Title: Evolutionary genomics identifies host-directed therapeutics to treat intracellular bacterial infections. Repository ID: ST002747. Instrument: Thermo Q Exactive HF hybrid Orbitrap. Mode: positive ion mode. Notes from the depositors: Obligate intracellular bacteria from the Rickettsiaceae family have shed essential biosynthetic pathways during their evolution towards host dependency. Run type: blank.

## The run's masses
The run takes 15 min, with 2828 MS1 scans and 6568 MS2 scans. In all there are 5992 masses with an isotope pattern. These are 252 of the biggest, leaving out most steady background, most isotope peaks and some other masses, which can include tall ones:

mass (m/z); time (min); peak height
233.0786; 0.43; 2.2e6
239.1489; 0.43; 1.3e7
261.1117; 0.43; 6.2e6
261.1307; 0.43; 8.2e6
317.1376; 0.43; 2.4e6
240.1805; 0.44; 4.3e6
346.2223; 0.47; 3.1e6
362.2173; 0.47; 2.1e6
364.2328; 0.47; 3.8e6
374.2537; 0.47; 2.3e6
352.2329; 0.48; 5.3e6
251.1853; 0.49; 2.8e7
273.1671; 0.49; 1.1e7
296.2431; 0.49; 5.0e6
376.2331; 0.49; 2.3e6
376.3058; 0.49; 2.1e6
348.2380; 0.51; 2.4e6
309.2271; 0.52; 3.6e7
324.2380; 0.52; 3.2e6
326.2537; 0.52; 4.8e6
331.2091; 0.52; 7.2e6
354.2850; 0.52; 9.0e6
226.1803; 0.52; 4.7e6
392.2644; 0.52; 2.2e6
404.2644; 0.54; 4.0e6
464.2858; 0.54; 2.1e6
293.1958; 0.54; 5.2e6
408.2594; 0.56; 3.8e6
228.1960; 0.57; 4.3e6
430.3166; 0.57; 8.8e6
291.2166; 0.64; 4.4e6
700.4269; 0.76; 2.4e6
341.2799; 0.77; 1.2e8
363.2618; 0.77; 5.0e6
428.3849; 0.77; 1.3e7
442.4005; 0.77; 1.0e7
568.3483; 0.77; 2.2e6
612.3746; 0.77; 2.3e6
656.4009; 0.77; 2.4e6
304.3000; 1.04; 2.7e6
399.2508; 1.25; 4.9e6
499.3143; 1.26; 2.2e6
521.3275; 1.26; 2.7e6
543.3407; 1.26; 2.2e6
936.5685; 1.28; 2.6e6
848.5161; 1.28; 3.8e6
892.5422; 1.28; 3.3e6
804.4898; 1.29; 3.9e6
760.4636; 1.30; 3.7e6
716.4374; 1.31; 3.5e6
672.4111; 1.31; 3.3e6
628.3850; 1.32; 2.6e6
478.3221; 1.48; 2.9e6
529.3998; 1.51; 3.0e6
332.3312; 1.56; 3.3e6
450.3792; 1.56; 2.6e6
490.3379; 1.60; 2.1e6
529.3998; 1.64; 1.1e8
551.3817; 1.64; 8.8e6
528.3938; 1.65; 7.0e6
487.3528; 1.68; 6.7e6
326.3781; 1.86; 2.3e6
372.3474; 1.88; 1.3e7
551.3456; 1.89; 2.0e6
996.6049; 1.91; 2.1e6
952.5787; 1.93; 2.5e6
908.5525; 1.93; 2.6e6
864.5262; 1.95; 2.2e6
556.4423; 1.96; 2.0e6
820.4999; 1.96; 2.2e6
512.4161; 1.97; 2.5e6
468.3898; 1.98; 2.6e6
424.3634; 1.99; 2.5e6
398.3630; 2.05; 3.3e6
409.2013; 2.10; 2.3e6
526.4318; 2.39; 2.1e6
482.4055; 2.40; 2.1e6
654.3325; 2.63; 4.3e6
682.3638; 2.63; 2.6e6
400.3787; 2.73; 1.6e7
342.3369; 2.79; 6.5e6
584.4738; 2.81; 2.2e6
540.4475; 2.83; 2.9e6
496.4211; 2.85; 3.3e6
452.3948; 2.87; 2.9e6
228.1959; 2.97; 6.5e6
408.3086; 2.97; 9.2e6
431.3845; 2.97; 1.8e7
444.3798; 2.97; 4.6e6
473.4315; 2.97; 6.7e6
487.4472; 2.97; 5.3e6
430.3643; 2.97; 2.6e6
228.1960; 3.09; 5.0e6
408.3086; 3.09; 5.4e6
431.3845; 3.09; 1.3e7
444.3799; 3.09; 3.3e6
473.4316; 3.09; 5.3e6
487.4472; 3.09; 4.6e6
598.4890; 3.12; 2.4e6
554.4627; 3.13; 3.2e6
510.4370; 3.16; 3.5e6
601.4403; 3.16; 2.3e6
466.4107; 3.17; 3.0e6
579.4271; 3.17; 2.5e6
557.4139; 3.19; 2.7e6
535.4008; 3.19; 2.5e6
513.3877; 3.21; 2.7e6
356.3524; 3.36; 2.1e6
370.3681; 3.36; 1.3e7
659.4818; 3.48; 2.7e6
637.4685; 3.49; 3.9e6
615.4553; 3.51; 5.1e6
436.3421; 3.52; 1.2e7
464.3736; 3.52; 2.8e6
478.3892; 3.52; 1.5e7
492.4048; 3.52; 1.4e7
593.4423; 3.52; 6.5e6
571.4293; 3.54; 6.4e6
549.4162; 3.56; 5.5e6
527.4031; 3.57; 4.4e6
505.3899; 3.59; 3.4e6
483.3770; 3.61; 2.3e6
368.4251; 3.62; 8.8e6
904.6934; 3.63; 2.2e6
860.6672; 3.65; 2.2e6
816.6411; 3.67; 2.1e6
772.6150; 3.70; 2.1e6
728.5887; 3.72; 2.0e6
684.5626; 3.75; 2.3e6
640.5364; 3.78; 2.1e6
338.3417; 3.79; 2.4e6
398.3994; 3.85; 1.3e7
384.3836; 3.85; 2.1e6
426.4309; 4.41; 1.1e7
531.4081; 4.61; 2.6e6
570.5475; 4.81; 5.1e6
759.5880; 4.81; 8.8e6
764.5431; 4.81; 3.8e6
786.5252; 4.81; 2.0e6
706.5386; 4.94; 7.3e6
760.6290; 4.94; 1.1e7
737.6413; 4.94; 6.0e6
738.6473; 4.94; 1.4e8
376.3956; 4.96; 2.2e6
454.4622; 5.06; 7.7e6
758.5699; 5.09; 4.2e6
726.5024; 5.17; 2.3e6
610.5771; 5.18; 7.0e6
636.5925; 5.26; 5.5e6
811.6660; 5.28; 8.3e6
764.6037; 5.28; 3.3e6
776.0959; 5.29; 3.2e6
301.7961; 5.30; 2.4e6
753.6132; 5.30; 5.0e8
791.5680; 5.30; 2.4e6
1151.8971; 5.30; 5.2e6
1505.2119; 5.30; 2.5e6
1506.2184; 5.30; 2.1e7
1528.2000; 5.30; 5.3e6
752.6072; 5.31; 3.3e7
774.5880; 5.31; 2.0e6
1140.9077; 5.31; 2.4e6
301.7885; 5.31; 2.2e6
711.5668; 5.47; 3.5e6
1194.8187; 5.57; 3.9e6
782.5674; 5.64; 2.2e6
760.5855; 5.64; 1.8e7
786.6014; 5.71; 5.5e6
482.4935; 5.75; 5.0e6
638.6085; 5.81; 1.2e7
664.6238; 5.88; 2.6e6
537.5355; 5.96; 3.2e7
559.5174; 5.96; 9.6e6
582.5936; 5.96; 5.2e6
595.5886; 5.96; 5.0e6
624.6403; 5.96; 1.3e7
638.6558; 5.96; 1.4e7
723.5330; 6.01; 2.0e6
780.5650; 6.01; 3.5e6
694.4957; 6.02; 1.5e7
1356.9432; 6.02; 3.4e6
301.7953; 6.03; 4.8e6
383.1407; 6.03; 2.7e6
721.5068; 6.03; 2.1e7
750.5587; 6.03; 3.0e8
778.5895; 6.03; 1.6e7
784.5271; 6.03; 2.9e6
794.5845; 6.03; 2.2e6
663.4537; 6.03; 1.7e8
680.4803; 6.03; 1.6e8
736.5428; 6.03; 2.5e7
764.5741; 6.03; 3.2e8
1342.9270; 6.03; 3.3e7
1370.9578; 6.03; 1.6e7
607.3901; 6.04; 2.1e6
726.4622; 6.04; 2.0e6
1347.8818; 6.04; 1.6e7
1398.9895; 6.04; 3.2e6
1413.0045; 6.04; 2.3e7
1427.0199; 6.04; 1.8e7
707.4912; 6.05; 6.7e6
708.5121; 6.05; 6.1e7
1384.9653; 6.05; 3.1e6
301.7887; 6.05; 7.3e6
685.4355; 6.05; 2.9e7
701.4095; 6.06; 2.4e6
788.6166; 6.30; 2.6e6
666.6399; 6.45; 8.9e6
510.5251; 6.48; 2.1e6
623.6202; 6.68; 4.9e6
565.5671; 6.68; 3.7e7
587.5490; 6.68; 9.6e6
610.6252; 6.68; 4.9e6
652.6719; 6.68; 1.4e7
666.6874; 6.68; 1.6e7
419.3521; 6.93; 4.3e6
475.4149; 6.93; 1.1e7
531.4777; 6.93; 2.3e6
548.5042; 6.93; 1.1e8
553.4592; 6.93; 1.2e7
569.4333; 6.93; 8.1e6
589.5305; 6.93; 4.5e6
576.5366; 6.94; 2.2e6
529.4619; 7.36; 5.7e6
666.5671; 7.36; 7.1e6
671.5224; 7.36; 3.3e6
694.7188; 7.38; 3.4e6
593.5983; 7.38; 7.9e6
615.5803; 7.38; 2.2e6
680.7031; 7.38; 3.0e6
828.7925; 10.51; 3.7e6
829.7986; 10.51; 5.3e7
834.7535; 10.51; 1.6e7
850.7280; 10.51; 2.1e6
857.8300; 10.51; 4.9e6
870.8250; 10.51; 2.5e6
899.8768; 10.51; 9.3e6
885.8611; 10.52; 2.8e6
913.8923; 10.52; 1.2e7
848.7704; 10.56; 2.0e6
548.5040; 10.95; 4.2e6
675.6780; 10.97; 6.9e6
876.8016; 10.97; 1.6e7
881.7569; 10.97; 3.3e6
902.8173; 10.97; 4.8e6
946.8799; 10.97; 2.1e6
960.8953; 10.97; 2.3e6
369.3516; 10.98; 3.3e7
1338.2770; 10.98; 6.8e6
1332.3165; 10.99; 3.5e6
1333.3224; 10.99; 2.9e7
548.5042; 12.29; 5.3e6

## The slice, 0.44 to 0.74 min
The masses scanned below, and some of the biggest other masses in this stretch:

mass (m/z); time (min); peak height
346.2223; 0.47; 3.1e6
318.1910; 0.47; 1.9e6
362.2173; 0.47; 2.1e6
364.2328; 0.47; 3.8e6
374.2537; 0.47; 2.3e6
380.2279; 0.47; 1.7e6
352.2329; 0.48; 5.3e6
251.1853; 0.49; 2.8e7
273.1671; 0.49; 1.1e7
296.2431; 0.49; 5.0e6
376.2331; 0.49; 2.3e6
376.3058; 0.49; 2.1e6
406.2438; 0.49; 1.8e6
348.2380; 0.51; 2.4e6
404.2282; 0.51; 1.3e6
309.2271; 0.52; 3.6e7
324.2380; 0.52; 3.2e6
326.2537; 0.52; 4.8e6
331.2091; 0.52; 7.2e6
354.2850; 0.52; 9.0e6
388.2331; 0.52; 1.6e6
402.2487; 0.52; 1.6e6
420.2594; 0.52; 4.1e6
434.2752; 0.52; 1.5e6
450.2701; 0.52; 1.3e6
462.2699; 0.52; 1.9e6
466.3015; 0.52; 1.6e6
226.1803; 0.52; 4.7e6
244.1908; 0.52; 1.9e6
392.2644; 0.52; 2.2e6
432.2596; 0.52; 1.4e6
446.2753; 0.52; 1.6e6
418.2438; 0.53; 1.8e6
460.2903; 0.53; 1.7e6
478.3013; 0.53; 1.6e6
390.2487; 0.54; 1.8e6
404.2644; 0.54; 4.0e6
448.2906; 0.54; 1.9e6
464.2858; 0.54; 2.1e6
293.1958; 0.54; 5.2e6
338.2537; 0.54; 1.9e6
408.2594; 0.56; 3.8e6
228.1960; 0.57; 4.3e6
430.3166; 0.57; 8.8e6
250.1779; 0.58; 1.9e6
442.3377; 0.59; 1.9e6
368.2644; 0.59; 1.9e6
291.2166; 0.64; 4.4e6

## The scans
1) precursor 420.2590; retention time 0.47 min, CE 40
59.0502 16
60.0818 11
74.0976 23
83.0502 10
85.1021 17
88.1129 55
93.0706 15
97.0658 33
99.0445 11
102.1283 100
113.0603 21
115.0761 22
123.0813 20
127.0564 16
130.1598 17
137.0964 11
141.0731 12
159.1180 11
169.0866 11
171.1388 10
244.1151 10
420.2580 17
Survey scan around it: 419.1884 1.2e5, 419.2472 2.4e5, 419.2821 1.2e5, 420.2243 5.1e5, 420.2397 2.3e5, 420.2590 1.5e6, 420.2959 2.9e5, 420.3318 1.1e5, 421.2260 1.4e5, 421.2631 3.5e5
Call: Best ion formula, uncertain: C20H38NO8+.
Annotated peaks:
- 420.2580 C20H38NO8+ precursor
- 171.1388 C10H19O2+
- 169.0866 C9H13O3+
- 159.1180 C12H15+
- 137.0964 C9H13O+
- 130.1598 C8H20N+
- 123.0813 C8H11O+
- 115.0761 C6H11O2+
- 113.0603 C6H9O2+
- 102.1283 C6H16N+
- 99.0445 C5H7O2+
- 97.0658 C6H9O+
- 93.0706 C7H9+
- 88.1129 C5H14N+
- 85.1021 C6H13+
- 83.0502 C5H7O+
- 74.0976 C4H12N+
- 60.0818 C3H10N+
- 59.0502 C3H7O+

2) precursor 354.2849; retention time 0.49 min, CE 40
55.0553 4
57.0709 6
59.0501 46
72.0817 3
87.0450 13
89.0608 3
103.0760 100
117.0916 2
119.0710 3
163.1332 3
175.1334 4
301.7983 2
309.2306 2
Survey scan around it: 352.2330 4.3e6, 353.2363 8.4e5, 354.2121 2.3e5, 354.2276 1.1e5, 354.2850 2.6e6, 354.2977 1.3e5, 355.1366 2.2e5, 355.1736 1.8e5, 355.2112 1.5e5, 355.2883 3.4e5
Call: C17H40NO6+; most likely C17H36O6 as [M+NH4]+. No structure assigned. Likely class: Organooxygen compounds.
Annotated peaks:
- 175.1334 C9H19O3+
- 103.0760 C5H11O2+
- 87.0450 C4H7O2+
- 59.0501 C3H7O+
- 57.0709 C4H9+
Ranked candidates for C17H36O6 [M+NH4]+:
- CCCCOCCOCCOCOCCOCCOCCCC (0.38)
- none of these (0.62)

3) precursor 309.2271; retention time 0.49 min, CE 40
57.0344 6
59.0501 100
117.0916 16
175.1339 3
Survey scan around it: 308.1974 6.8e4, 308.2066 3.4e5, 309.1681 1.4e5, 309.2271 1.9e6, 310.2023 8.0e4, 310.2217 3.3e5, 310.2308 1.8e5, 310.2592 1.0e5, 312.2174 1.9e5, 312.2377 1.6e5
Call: Ion formula C15H33O6+; adduct and structure open. Likely class: Organooxygen compounds.
Annotated peaks:
- 117.0916 C6H13O2+
- 59.0501 C3H7O+
- 57.0344 C3H5O+

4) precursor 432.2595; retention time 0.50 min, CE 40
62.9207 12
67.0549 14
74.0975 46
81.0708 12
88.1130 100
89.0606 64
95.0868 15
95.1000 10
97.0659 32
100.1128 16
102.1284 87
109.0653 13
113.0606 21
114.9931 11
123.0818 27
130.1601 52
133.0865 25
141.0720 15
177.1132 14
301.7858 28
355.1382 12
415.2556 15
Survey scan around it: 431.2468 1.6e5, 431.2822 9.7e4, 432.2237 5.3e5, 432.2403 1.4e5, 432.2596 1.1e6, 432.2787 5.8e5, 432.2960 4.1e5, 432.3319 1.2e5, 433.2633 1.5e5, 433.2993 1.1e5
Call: Best ion formula, uncertain: C21H38NO8+. The call may need more than this one scan. The spectrum may be mixed.
Annotated peaks:
- 177.1132 C8H17O4+
- 133.0865 C6H13O3+
- 123.0818 C8H11O+
- 113.0606 C6H9O2+
- 109.0653 C7H9O+
- 97.0659 C6H9O+
- 95.0868 C7H11+
- 89.0606 C4H9O2+
- 81.0708 C6H9+
- 67.0549 C5H7+

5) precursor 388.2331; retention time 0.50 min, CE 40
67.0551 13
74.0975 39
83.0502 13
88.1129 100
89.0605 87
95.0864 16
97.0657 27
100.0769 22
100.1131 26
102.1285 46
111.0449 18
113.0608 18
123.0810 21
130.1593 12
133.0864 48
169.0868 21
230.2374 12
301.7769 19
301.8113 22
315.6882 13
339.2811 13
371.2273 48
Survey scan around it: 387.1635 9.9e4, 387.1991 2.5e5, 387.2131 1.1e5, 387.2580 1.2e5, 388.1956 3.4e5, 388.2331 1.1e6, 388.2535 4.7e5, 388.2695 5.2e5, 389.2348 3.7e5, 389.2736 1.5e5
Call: Best ion formula, uncertain: C19H34NO7+. The spectrum may be mixed.
Annotated peaks:
- 169.0868 C9H13O3+
- 133.0864 C6H13O3+
- 130.1593 C8H20N+
- 123.0810 C8H11O+
- 113.0608 C6H9O2+
- 111.0449 C6H7O2+
- 102.1285 C6H16N+
- 100.1131 C6H14N+
- 100.0769 C5H10NO+
- 97.0657 C6H9O+
- 95.0864 C7H11+
- 89.0605 C4H9O2+
- 88.1129 C5H14N+
- 83.0502 C5H7O+
- 74.0975 C4H12N+
- 67.0551 C5H7+

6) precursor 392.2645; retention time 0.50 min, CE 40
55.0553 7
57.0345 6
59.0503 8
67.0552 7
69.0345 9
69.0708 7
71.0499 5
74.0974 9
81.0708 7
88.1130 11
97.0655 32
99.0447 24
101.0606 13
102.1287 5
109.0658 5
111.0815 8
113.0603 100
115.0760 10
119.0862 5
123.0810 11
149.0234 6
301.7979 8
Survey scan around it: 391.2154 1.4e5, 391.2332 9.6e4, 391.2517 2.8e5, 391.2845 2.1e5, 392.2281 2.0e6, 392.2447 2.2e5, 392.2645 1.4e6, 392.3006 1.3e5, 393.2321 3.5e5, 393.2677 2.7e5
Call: Ion formula C19H38NO7+; adduct and structure open.
Annotated peaks:
- 149.0234 C8H5O3+
- 123.0810 C8H11O+
- 119.0862 C9H11+
- 115.0760 C6H11O2+
- 113.0603 C6H9O2+
- 111.0815 C7H11O+
- 109.0658 C7H9O+
- 101.0606 C5H9O2+
- 99.0447 C5H7O2+
- 97.0655 C6H9O+
- 81.0708 C6H9+
- 71.0499 C4H7O+
- 69.0708 C5H9+
- 69.0345 C4H5O+
- 67.0552 C5H7+
- 59.0503 C3H7O+
- 57.0345 C3H5O+
- 55.0553 C4H7+
Ranked candidates for C19H34O7 [M+NH4]+:
- C=C(C)C(=O)OCCOCCOCCOCCOC(=O)CCCCCC (0.07)
- C#CCOCCOCCOCCOCCOCCCC(=O)OC(C)(C)C (0.04)
- none of these (0.89)

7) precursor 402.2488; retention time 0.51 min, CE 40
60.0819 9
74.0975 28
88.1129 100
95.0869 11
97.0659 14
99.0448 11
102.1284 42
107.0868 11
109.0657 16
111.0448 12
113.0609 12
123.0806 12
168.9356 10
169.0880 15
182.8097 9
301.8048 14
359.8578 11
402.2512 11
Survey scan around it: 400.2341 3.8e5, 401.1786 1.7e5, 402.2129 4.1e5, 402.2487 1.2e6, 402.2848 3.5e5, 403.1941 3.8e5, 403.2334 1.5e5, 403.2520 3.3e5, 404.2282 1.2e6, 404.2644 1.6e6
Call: Small ions: 113.0609 C6H9O2+, 111.0448 C6H7O2+, 109.0657 C7H9O+, 107.0868 C8H11+, 102.1284 C6H16N+, 99.0448 C5H7O2+, 97.0659 C6H9O+, 88.1129 C5H14N+.

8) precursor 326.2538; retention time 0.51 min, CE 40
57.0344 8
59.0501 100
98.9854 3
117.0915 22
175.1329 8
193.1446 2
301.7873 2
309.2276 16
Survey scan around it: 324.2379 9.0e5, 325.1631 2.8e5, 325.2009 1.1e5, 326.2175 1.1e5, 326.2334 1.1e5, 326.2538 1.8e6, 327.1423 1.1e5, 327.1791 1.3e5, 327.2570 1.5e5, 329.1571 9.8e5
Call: Appears at about the same time as scan 3, and the two masses fit one molecule, C15H32O6, as [M+H]+ there and [M+NH4]+ here. Likely PPG (5), CC(O)COC(C)COC(C)COC(C)COC(C)CO (C15H32O6, [M+NH4]+). Likely class: Organooxygen compounds.
Annotated peaks:
- 117.0915 C6H13O2+
- 59.0501 C3H7O+
- 57.0344 C3H5O+
Ranked candidates for C15H32O6 [M+NH4]+:
- PPG (5), CC(O)COC(C)COC(C)COC(C)COC(C)CO (0.71)
- OCCCOCCCOCCCOCCCOCCCO (0.09)
- CC(O)COCC(C)OC(C)COCC(C)OC(C)CO (0.03)
- none of these (0.17)

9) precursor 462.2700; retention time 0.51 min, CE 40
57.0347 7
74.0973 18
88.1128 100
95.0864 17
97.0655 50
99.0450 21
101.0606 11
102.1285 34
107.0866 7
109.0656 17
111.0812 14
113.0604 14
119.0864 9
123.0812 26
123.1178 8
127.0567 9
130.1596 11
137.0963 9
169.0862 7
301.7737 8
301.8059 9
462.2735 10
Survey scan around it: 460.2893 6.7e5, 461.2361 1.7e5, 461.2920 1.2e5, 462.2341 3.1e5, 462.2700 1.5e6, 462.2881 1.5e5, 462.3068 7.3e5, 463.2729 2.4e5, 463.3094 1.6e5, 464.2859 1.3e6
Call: Tentative formulas, best first: C22H40NO9+, score 0.83. Assuming C22H40NO9+: assigned ions: 169.0862 C9H13O3+, 137.0963 C9H13O+, 123.1178 C9H15+, 123.0812 C8H11O+, 119.0864 C9H11+, 113.0604 C6H9O2+, 111.0812 C7H11O+, 109.0656 C7H9O+, 107.0866 C8H11+, 101.0606 C5H9O2+, 99.0450 C5H7O2+, 97.0655 C6H9O+, 95.0864 C7H11+, 57.0347 C3H5O+.

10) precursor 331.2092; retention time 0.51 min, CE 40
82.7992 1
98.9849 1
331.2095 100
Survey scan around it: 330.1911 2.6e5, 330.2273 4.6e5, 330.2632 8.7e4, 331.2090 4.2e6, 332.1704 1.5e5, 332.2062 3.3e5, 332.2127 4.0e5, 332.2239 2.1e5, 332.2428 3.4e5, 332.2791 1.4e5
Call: Elutes with scan 8, and together they fit one molecule, C15H32O6, as [M+NH4]+ there and [M+Na]+ here. That would make the ion C15H32NaO6+.

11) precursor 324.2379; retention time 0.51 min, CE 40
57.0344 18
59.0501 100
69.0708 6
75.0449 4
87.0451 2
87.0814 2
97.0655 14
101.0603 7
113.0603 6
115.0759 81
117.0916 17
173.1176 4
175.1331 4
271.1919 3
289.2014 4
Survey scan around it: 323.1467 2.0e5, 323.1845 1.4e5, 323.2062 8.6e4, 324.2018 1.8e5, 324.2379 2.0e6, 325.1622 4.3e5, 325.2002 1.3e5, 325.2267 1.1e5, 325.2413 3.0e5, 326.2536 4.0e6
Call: C15H34NO6+; most likely C15H30O6 as [M+NH4]+. No structure assigned.
Annotated peaks:
- 175.1331 C9H19O3+
- 173.1176 C9H17O3+
- 117.0916 C6H13O2+
- 115.0759 C6H11O2+
- 113.0603 C6H9O2+
- 101.0603 C5H9O2+
- 97.0655 C6H9O+
- 75.0449 C3H7O2+
- 69.0708 C5H9+
- 59.0501 C3H7O+
- 57.0344 C3H5O+

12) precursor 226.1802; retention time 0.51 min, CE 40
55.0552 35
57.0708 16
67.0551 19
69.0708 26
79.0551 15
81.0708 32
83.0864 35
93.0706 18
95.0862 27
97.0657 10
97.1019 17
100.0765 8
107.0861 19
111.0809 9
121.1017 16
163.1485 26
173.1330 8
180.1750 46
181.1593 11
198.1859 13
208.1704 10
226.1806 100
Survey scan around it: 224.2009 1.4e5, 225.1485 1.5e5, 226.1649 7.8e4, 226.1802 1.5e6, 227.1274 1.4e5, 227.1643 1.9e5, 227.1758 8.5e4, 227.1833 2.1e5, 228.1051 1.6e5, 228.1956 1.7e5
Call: Ion formula C13H24NO2+; adduct and structure open.
Annotated peaks:
- 226.1806 C13H24NO2+ precursor
- 208.1704 C13H22NO+
- 198.1859 C12H24NO+
- 181.1593 C12H21O+
- 180.1750 C12H22N+
- 173.1330 C13H17+
- 163.1485 C12H19+
- 121.1017 C9H13+
- 111.0809 C7H11O+
- 107.0861 C8H11+
- 100.0765 C5H10NO+
- 97.1019 C7H13+
- 97.0657 C6H9O+
- 95.0862 C7H11+
- 93.0706 C7H9+
- 83.0864 C6H11+
- 81.0708 C6H9+
- 79.0551 C6H7+
- 69.0708 C5H9+
- 67.0551 C5H7+
- 57.0708 C4H9+
- 55.0552 C4H7+

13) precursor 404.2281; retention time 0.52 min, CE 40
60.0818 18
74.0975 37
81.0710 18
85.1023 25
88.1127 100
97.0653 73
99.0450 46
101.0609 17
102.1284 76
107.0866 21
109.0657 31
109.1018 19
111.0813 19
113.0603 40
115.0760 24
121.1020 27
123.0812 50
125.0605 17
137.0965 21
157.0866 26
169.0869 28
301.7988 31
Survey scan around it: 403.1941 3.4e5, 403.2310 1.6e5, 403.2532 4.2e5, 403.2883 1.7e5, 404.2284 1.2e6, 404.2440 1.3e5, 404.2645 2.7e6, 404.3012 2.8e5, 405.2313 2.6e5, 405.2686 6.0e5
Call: Tentative formulas, best first: C19H34NO8+, score 0.84. Assuming C19H34NO8+: assigned ions: 169.0869 C9H13O3+, 157.0866 C8H13O3+, 137.0965 C9H13O+, 125.0605 C7H9O2+, 123.0812 C8H11O+, 121.1020 C9H13+, 115.0760 C6H11O2+, 113.0603 C6H9O2+, 111.0813 C7H11O+, 109.1018 C8H13+, 109.0657 C7H9O+, 107.0866 C8H11+, 101.0609 C5H9O2+, 99.0450 C5H7O2+, 97.0653 C6H9O+, 85.1023 C6H13+, 81.0710 C6H9+. The spectrum may be mixed.

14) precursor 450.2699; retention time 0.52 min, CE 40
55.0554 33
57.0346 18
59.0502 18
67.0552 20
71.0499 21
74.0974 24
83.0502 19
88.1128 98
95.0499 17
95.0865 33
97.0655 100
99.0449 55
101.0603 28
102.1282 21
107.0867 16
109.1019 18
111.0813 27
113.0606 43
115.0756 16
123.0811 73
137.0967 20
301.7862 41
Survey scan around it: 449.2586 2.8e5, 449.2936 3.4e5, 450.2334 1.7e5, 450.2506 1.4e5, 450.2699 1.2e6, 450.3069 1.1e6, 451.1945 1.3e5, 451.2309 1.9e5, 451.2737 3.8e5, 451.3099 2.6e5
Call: Best ion formula, uncertain: C21H40NO9+. The spectrum may be mixed.
Annotated peaks:
- 137.0967 C9H13O+
- 123.0811 C8H11O+
- 115.0756 C6H11O2+
- 113.0606 C6H9O2+
- 111.0813 C7H11O+
- 109.1019 C8H13+
- 107.0867 C8H11+
- 101.0603 C5H9O2+
- 99.0449 C5H7O2+
- 97.0655 C6H9O+
- 95.0865 C7H11+
- 95.0499 C6H7O+
- 83.0502 C5H7O+
- 71.0499 C4H7O+
- 67.0552 C5H7+
- 59.0502 C3H7O+
- 57.0346 C3H5O+
- 55.0554 C4H7+

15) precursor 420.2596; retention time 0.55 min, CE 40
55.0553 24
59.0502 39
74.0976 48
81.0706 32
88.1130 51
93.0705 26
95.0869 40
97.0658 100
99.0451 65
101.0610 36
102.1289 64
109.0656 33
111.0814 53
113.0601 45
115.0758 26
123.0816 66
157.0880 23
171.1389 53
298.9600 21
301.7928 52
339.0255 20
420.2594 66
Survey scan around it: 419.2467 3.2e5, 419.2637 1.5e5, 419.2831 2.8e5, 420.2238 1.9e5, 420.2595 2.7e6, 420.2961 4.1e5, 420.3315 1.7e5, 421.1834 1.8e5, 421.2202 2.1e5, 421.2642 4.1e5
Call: Tentative formulas, best first: C20H38NO8+, score 0.66. Assuming C20H38NO8+: assigned ions: 171.1389 C10H19O2+, 123.0816 C8H11O+, 115.0758 C6H11O2+, 113.0601 C6H9O2+, 111.0814 C7H11O+, 109.0656 C7H9O+, 101.0610 C5H9O2+, 99.0451 C5H7O2+, 97.0658 C6H9O+, 95.0869 C7H11+, 93.0705 C7H9+, 81.0706 C6H9+, 59.0502 C3H7O+, 55.0553 C4H7+.

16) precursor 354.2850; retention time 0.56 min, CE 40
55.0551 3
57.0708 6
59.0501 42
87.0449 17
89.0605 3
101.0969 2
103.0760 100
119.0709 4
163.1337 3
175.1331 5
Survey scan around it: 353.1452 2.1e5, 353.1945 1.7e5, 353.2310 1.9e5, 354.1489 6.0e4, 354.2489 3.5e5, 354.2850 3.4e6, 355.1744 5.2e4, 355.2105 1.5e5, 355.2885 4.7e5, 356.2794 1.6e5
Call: C17H40NO6+; most likely C17H36O6 as [M+NH4]+. No structure assigned. Likely class: Organooxygen compounds.
Annotated peaks:
- 175.1331 C9H19O3+
- 103.0760 C5H11O2+
- 87.0449 C4H7O2+
- 59.0501 C3H7O+
- 57.0708 C4H9+
Ranked candidates for C17H36O6 [M+NH4]+:
- CCCCOCCOCCOCOCCOCCOCCCC (0.38)
- none of these (0.62)

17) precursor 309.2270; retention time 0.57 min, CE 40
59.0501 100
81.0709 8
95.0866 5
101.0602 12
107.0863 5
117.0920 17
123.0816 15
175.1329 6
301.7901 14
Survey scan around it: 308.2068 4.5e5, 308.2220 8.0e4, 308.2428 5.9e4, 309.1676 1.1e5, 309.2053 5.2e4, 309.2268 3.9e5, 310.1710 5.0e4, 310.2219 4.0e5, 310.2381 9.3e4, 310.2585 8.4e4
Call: Comes out with scan 8, and the two masses fit one molecule, C15H32O6, as [M+NH4]+ there and [M+H]+ here. The ion is then C15H33O6+.
Annotated peaks:
- 123.0816 C8H11O+
- 117.0920 C6H13O2+
- 107.0863 C8H11+
- 101.0602 C5H9O2+
- 95.0866 C7H11+
- 81.0709 C6H9+
- 59.0501 C3H7O+

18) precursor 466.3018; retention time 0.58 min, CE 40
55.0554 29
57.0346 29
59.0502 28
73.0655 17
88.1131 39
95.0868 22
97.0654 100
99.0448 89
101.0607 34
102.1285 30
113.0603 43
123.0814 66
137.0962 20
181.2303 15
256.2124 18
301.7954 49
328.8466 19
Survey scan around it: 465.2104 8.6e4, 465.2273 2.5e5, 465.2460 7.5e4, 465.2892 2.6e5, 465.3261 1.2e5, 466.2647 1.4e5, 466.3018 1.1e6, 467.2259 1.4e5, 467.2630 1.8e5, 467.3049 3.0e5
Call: Tentative formulas, best first: C22H44NO9+, score 0.67. Assuming C22H44NO9+: assigned product ions: 137.0962 C9H13O+, 123.0814 C8H11O+, 113.0603 C6H9O2+, 101.0607 C5H9O2+, 99.0448 C5H7O2+, 97.0654 C6H9O+, 95.0868 C7H11+, 73.0655 C4H9O+, 59.0502 C3H7O+, 57.0346 C3H5O+, 55.0554 C4H7+.

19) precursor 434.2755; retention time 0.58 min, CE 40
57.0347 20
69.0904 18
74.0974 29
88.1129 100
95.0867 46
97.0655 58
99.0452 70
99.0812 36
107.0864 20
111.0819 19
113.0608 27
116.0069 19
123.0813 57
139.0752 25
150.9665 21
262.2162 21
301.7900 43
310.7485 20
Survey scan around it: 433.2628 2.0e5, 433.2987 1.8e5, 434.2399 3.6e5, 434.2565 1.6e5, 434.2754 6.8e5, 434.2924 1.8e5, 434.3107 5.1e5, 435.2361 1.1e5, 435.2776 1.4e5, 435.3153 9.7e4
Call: Tentative formulas, best first: C21H40NO8+, score 0.72. Assuming C21H40NO8+: fragment formulas: 123.0813 C8H11O+, 113.0608 C6H9O2+, 111.0819 C7H11O+, 107.0864 C8H11+, 99.0812 C6H11O+, 99.0452 C5H7O2+, 97.0655 C6H9O+, 95.0867 C7H11+, 88.1129 C5H14N+, 74.0974 C4H12N+, 57.0347 C3H5O+. The spectrum may be mixed.

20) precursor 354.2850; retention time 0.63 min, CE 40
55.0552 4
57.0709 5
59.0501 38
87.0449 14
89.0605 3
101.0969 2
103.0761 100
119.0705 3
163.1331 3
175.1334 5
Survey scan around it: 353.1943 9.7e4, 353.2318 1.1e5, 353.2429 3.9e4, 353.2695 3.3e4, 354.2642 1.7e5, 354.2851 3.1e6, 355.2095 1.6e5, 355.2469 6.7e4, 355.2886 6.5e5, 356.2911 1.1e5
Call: C17H40NO6+; most likely C17H36O6 as [M+NH4]+. No structure assigned. Likely class: Organooxygen compounds.
Annotated peaks:
- 175.1334 C9H19O3+
- 103.0761 C5H11O2+
- 87.0449 C4H7O2+
- 59.0501 C3H7O+
- 57.0709 C4H9+
Ranked candidates for C17H36O6 [M+NH4]+:
- CCCCOCCOCCOCOCCOCCOCCCC (0.38)
- none of these (0.62)

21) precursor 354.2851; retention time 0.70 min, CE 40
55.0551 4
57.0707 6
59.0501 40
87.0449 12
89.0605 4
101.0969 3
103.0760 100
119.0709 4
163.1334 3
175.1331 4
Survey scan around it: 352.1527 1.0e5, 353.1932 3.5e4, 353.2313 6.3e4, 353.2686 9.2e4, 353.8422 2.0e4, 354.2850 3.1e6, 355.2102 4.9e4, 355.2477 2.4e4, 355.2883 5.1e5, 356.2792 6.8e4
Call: C17H40NO6+; most likely C17H36O6 as [M+NH4]+. No structure assigned. Likely class: Organooxygen compounds.
Annotated peaks:
- 103.0760 C5H11O2+
- 87.0449 C4H7O2+
- 59.0501 C3H7O+
- 57.0707 C4H9+
Ranked candidates for C17H36O6 [M+NH4]+:
- CCCCOCCOCCOCOCCOCCOCCCC (0.38)
- none of these (0.62)

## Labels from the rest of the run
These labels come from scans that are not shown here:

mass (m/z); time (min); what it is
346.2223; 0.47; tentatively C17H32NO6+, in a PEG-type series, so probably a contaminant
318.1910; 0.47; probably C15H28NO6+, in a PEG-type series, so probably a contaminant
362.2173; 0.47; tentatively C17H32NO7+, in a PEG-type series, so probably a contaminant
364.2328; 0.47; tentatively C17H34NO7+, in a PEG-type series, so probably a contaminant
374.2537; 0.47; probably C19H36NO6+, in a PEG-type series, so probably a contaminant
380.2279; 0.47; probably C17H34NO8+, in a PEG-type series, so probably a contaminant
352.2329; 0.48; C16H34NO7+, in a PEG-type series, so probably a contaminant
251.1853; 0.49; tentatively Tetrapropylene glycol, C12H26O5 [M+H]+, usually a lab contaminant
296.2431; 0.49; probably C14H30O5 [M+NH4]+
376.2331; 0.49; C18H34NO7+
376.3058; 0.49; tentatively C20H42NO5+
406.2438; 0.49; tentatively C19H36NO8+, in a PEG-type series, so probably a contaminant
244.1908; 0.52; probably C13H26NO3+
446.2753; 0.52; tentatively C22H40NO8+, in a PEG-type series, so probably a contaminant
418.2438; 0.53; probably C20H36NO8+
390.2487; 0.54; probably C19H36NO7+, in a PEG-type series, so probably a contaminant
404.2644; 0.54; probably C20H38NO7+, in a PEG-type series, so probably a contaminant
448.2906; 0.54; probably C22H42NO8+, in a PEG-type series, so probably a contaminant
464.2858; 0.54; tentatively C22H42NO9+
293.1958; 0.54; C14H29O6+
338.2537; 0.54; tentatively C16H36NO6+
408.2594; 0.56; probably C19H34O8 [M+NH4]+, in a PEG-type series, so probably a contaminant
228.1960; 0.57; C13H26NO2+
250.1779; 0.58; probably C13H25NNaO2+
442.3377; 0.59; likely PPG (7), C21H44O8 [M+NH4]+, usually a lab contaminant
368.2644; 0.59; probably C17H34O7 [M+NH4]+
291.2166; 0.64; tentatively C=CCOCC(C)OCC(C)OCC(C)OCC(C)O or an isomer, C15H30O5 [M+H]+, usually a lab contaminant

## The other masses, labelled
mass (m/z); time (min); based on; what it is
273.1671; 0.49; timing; probably [M+Na]+ of the molecule that gives 251.1853 (tentatively Tetrapropylene glycol), usually a lab contaminant
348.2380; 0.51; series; likely an ethoxylated polymer, one of a series 44.026 Da apart in neutral mass
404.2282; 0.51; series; likely an ethoxylated polymer, one of a series 44.026 Da apart in neutral mass
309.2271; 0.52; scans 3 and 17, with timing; probably [M+H]+ of the molecule that gives 326.2537 (likely PPG (5)), usually a lab contaminant
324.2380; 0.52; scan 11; probably C15H30O6 [M+NH4]+
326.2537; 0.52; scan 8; likely PPG (5), C15H32O6 [M+NH4]+, usually a lab contaminant
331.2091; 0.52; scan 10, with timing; probably [M+Na]+ of the molecule that gives 326.2537 (likely PPG (5)), usually a lab contaminant
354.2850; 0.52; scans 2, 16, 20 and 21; probably C17H36O6 [M+NH4]+
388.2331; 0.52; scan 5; tentatively C19H34NO7+ (the spectrum may be mixed), in a PEG-type series, so probably a contaminant
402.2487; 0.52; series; likely an ethoxylated polymer, one of a series 44.026 Da apart in neutral mass
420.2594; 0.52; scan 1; tentatively C20H38NO8+
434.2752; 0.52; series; likely an ethoxylated polymer, one of a series 44.026 Da apart in neutral mass
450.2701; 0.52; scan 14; tentatively C21H40NO9+ (the spectrum may be mixed), in a PEG-type series, so probably a contaminant
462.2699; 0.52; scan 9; unknown
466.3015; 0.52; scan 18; unknown
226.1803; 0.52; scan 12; C13H24NO2+
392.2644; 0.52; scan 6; C19H38NO7+, in a PEG-type series, so probably a contaminant
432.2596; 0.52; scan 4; tentatively C21H38NO8+ (the spectrum may be mixed), in a PEG-type series, so probably a contaminant
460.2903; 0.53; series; likely an ethoxylated polymer, one of a series 44.026 Da apart in neutral mass
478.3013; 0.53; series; likely an ethoxylated polymer, one of a series 44.026 Da apart in neutral mass
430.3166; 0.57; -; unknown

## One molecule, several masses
- At 0.49 min, 2 masses probably come from one molecule, tentatively Tetrapropylene glycol (C12H26O5), usually a lab contaminant: 251.1853 [M+H]+ and 273.1671 [M+Na]+.
- At 0.52 min, 3 masses probably come from one molecule, likely PPG (5) (C15H32O6), usually a lab contaminant: 326.2537 [M+NH4]+, 309.2271 [M+H]+ and 331.2091 [M+Na]+.